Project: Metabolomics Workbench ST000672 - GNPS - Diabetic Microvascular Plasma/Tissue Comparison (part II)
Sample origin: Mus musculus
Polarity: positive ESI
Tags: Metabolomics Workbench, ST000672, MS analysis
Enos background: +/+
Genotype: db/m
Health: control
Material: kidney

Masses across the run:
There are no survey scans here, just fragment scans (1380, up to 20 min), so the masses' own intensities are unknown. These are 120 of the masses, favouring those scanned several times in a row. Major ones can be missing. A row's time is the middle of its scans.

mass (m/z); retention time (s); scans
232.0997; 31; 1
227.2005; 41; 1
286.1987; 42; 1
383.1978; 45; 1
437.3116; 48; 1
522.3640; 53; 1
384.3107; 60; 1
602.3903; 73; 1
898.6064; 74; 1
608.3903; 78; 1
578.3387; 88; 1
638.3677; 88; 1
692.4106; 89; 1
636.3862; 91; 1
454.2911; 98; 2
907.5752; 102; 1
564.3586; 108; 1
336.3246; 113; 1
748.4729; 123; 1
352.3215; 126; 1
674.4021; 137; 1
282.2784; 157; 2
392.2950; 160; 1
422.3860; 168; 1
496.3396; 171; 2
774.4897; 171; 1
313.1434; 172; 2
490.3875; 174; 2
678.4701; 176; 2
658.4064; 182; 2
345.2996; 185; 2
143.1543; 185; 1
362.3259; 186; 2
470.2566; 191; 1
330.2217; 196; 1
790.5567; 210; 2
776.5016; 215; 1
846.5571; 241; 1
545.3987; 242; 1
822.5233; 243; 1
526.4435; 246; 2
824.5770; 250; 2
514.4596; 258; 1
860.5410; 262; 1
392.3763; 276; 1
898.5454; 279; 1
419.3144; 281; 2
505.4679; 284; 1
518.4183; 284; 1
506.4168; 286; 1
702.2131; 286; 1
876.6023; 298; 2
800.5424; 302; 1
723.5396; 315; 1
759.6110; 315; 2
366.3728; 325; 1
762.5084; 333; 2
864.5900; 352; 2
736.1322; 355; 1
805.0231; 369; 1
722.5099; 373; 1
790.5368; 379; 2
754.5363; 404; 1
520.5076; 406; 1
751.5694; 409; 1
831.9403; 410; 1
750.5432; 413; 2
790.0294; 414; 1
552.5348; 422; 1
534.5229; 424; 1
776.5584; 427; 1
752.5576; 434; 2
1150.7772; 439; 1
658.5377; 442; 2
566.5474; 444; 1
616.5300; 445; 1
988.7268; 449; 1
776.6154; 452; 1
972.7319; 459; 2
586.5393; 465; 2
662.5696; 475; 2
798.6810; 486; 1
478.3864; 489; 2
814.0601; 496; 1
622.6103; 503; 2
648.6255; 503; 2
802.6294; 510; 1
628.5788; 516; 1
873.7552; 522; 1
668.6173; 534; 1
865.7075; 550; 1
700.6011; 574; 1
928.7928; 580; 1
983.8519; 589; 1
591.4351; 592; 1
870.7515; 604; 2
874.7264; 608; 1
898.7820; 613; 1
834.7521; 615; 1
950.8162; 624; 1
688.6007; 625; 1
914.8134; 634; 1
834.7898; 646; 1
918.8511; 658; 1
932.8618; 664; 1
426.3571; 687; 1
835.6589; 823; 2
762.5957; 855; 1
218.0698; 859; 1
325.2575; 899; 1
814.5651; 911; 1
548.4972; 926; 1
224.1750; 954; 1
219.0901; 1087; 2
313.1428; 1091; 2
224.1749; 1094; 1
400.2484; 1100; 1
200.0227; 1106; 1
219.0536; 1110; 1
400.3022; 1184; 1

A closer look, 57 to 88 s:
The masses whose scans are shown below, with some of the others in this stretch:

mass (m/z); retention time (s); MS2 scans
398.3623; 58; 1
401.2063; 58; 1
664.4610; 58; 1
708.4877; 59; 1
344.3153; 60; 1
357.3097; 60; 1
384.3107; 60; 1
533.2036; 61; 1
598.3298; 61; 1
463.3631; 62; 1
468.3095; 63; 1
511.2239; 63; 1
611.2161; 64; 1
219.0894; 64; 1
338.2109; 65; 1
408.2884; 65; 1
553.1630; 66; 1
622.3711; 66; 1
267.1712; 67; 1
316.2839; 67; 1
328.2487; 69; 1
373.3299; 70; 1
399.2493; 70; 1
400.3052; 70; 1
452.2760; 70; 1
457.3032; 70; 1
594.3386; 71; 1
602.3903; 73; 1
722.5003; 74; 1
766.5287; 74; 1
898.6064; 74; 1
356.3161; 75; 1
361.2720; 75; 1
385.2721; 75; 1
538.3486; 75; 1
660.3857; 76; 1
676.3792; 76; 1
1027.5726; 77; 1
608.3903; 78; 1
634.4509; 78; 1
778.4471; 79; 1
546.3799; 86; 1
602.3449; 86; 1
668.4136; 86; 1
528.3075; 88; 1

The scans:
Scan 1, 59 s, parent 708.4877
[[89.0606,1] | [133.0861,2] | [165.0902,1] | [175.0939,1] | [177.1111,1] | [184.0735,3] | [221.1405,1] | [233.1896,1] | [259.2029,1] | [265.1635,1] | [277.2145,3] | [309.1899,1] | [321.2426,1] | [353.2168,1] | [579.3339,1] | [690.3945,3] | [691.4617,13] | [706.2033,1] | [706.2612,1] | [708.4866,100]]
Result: C36H70NO12+; most likely C36H66O12 as [M+NH4]+. No structure assigned. (p = 0.91).
Peaks:
- 89.0606 = C4H9O2+
- 133.0861 = C6H13O3+
- 233.1896 = C16H25O+
- 265.1635 = C12H25O6+
- 309.1899 = C14H29O7+
- 321.2426 = C20H33O3+
- 353.2168 = C16H33O8+
- 691.4617 = C36H67O12+
- 708.4866 = precursor

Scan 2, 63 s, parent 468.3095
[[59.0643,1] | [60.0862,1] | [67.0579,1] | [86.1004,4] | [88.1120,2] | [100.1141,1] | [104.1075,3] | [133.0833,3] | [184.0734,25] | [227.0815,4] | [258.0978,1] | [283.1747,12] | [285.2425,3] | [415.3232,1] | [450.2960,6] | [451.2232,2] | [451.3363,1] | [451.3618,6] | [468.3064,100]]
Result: [M+H]+ of LPC 14:0, C22H46NO7P (rule-based lipid annotation).
Peaks:
- 88.1120 = C5H14N+
- 104.1075 = C5H14NO+
- 285.2425 = C17H33O3+
- 450.2960 = C22H45NO6P+
- 468.3064 = precursor

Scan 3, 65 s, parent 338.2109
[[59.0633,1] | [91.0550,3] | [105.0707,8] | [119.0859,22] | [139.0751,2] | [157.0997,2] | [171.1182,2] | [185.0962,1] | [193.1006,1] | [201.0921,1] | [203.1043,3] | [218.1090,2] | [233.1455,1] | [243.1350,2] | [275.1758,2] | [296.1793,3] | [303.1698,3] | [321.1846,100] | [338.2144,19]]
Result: Ion formula C22H28NO2+; adduct and structure open. (p = 1.00).
Peaks:
- 105.0707 = C8H9+
- 119.0859 = C9H11+
- 321.1846 = C22H25O2+
- 338.2144 = precursor

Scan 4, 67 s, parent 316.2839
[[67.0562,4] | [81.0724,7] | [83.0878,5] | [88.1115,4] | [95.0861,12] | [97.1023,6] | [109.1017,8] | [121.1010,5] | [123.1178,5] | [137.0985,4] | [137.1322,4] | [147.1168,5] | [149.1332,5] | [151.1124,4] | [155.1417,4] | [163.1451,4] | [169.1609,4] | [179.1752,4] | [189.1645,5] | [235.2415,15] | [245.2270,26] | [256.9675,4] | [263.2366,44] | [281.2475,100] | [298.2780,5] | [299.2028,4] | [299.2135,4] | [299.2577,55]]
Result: C18H38NO3+; most likely C18H34O3 as [M+NH4]+. No structure assigned. (p = 0.96). Likely class: Fatty Acyls.
Peaks:
- 95.0861 = C7H11+
- 109.1017 = C8H13+
- 121.1010 = C9H13+
- 123.1178 = C9H15+
- 147.1168 = C11H15+
- 149.1332 = C11H17+
- 235.2415 = C17H31+
- 245.2270 = C18H29+
- 263.2366 = C18H31O+
- 281.2475 = C18H33O2+
- 299.2577 = C18H35O3+
Possible structures for C18H34O3 [M+NH4]+ (probability):
- 0.19 10-Oxooctadecanoic acid, CCCCCCCCC(=O)CCCCCCCCC(=O)O
- 0.13 FA 18:1+1O, CCCCCCCCC1OC1CCCCCCCC(=O)O
- 0.10 9-Oxooctadecanoic acid, CCCCCCCCCC(=O)CCCCCCCC(=O)O
- 0.03 8-oxo-octadecanoic acid, CCCCCCCCCCC(=O)CCCCCCC(=O)O
- 0.03 12-Oxooctadecanoic acid, CCCCCCC(=O)CCCCCCCCCCC(=O)O
- 0.52 other

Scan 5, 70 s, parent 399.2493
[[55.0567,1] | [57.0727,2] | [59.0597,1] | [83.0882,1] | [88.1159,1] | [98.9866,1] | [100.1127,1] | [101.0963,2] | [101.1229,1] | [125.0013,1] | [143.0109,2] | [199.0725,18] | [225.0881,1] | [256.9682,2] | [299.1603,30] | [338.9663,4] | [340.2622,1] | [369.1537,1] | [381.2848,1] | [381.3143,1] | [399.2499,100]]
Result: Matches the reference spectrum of Tri(butoxyethyl)phosphate. Formula C18H39O7P, ion [M+H]+, structure CCCCOCCOP(=O)(OCCOCCCC)OCCOCCCC. Alternative with the same formula: CCCCOC(C)OP(=O)(OC(C)OCCCC)OC(C)OCCCC. Compound class: Organic phosphoric acids and derivatives.
Peaks:
- 101.0963 = C6H13O+
- 143.0109 = C2H8O5P+
- 199.0725 = C6H16O5P+
- 225.0881 = C8H18O5P+
- 399.2499 = precursor

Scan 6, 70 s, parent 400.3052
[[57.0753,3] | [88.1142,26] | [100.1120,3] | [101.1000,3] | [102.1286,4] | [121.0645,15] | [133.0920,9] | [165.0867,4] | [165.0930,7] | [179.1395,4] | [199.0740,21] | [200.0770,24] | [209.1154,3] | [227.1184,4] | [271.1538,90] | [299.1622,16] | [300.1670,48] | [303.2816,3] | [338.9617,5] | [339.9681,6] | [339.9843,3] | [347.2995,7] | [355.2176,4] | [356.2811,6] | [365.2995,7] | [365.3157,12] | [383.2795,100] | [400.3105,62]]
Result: [M+NH4]+ of C22H38O5; best candidate, uncertain: Triton X-45(n=4), CC(C)(C)CC(C)(C)c1ccc(OCCOCCOCCOCCO)cc1. (p = 0.59).
Peaks:
- 121.0645 = C8H9O+
- 271.1538 = C14H23O5+
- 356.2811 = C20H38NO4+
- 383.2795 = C22H39O5+
- 400.3105 = precursor
Possible structures for C22H38O5 [M+NH4]+ (probability):
- 0.59 Triton X-45(n=4), CC(C)(C)CC(C)(C)c1ccc(OCCOCCOCCOCCO)cc1
- 0.41 other

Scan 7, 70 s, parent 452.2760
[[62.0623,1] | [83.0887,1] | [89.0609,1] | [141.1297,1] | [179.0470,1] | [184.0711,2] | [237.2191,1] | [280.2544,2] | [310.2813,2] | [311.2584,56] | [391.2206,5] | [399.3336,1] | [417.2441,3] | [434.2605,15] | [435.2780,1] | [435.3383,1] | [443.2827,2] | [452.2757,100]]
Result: LPE 16:1, C21H42NO7P, [M+H]+; lysophosphatidylethanolamine by its class-specific fragments. Double-bond position and branching are not determined.
Peaks:
- 311.2584 = C19H35O3+
- 452.2757 = precursor

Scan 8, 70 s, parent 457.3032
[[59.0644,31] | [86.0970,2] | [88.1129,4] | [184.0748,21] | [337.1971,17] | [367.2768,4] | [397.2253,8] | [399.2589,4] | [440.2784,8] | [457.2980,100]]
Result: Losses from the precursor: NH3 to 440.2784. Small ions: 88.1129 C5H14N+, 86.0970 C5H12N+.

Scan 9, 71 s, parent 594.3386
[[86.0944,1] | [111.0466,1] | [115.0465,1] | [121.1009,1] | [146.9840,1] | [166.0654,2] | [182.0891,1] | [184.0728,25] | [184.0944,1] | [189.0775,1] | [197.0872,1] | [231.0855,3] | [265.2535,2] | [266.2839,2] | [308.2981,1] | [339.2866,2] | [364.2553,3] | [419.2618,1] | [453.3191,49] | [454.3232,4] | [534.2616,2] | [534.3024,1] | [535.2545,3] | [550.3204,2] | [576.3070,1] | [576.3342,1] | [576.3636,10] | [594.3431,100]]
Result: Tentative composition C28H53NO10P+. (p = 0.85). Likely class: Glycerophospholipids.
Peaks:
- 231.0855 = C10H15O6+
- 453.3191 = C26H45O6+
- 594.3431 = precursor

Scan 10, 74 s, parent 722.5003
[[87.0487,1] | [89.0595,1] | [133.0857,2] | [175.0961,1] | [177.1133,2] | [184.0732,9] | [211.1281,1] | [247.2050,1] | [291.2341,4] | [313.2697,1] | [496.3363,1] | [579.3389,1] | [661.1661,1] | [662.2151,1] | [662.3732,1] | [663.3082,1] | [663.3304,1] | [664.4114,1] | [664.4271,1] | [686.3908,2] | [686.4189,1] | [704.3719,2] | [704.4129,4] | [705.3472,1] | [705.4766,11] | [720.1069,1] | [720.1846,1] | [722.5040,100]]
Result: Losses from the precursor: NH3 to 705.4766. Small ions: 89.0595 C4H9O2+. Ranked ion formulas (unconfirmed): C44H68NO7+ 0.14.

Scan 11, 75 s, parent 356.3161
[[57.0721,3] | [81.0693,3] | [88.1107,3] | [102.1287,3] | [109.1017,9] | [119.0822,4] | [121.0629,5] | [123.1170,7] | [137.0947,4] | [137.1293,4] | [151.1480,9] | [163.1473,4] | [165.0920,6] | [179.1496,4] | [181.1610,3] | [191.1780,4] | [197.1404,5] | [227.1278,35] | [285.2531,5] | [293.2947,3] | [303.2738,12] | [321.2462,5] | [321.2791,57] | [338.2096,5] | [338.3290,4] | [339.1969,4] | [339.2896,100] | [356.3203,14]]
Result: Tentative composition C21H42NO3+. (p = 0.88).
Peaks:
- 109.1017 = C8H13+
- 123.1170 = C9H15+
- 151.1480 = C11H19+
- 165.0920 = C10H13O2+
- 321.2791 = C21H37O2+
- 339.2896 = C21H39O3+
- 356.3203 = precursor

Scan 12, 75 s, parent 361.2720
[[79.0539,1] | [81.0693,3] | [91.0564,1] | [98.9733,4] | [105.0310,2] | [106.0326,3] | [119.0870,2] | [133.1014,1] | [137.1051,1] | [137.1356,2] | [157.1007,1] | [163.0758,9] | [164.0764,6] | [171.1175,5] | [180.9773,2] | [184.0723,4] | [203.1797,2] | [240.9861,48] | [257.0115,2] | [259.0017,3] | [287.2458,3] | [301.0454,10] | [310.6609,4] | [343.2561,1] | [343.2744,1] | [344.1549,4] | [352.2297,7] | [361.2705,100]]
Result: Tentative composition C21H38NaO3+. Another ion of the same compound would help confirm this.

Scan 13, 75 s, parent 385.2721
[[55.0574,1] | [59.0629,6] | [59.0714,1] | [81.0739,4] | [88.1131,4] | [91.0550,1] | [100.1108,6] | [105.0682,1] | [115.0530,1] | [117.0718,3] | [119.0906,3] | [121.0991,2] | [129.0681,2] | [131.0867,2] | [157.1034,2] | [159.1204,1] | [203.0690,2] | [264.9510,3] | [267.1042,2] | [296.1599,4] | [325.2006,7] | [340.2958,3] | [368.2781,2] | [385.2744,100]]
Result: Small ions: 131.0867 C10H11+, 91.0550 C7H7+, 88.1131 C5H14N+.

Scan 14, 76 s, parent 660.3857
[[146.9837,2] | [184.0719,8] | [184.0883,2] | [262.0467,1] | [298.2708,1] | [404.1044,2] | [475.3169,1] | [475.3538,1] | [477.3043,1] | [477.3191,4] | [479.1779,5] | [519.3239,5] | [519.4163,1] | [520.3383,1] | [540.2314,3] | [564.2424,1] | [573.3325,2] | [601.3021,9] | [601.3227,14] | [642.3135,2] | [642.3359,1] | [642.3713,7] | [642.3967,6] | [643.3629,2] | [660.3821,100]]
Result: Losses from the precursor: NH3 to 643.3629. Ranked ion formulas (unconfirmed): C35H54N3O9+ 0.21.

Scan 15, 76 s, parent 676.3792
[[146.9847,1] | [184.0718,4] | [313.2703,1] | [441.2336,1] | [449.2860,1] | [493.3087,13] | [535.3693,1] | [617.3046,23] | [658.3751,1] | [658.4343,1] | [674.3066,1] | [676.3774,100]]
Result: Tentative composition C31H60NNaO11P+. Another ion of the same compound would help confirm this. (p = 0.75).
Peaks:
- 449.2860 = C24H42NaO6+
- 617.3046 = C28H51NaO11P+
- 676.3774 = precursor

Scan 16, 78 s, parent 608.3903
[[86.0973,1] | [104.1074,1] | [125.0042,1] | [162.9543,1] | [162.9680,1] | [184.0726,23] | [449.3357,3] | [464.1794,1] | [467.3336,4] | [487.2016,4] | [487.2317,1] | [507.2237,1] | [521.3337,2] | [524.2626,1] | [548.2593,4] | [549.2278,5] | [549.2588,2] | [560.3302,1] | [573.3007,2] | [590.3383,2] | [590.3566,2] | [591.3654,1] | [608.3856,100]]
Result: Ranked ion formulas (unconfirmed): C32H54N3O8+ 0.22.

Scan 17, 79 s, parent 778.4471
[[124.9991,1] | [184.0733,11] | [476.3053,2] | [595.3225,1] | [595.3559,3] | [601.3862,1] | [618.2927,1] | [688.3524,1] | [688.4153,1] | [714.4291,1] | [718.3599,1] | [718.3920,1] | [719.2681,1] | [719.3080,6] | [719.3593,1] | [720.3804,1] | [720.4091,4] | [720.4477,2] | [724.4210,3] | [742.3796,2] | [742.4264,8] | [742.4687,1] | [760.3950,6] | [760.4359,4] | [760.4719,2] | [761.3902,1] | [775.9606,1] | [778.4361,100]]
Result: Losses from the precursor: 2 H2O to 742.4264, 3 H2O to 724.4210.

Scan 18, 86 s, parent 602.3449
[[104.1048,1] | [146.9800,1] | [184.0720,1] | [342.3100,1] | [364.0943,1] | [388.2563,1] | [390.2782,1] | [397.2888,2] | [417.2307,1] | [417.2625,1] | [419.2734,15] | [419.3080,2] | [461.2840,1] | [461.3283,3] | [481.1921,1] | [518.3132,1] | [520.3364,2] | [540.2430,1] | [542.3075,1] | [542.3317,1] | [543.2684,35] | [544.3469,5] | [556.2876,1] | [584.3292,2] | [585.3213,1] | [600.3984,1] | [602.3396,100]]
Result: Tentatively the lipid PC 20:1;O (C28H54NO9P, [M+Na]+). (p = 0.63).
Peaks:
- 397.2888 = C23H42O3P+
- 419.2734 = C25H40O3P+
- 520.3364 = C24H52NNaO7P+
- 543.2684 = C25H45NaO9P+
- 602.3396 = precursor

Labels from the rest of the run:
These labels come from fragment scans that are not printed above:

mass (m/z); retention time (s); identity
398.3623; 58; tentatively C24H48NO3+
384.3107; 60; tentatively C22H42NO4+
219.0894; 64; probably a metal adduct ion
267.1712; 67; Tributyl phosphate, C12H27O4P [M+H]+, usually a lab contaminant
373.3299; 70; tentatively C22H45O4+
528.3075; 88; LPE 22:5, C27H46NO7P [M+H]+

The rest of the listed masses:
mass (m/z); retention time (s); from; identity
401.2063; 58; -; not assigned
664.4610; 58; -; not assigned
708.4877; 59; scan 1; probably C36H66O12 [M+NH4]+
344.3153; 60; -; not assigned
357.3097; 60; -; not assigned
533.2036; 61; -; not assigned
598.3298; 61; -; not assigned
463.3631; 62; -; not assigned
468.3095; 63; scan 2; LPC 14:0, C22H46NO7P [M+H]+
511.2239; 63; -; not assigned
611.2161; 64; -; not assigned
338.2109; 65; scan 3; C22H28NO2+
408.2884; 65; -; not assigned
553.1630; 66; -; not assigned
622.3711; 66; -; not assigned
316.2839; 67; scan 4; probably C18H34O3 [M+NH4]+
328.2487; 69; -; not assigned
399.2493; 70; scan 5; putatively Tri(butoxyethyl)phosphate or an isomer, C18H39O7P [M+H]+, usually a lab contaminant
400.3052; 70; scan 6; tentatively Triton X-45(n=4), C22H38O5 [M+NH4]+, usually a lab contaminant
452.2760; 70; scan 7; LPE 16:1, C21H42NO7P [M+H]+
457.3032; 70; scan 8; not assigned
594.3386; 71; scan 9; tentatively C28H53NO10P+
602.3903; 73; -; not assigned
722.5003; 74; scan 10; not assigned
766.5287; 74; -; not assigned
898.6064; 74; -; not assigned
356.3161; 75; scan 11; tentatively C21H42NO3+
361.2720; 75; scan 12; tentatively C21H38NaO3+
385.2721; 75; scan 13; not assigned
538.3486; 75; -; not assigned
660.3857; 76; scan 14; not assigned
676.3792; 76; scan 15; tentatively C31H60NNaO11P+
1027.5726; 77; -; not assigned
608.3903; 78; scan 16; not assigned
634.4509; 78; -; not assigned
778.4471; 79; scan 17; not assigned
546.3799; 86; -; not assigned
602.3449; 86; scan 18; tentatively PC 20:1;O, C28H54NO9P [M+Na]+
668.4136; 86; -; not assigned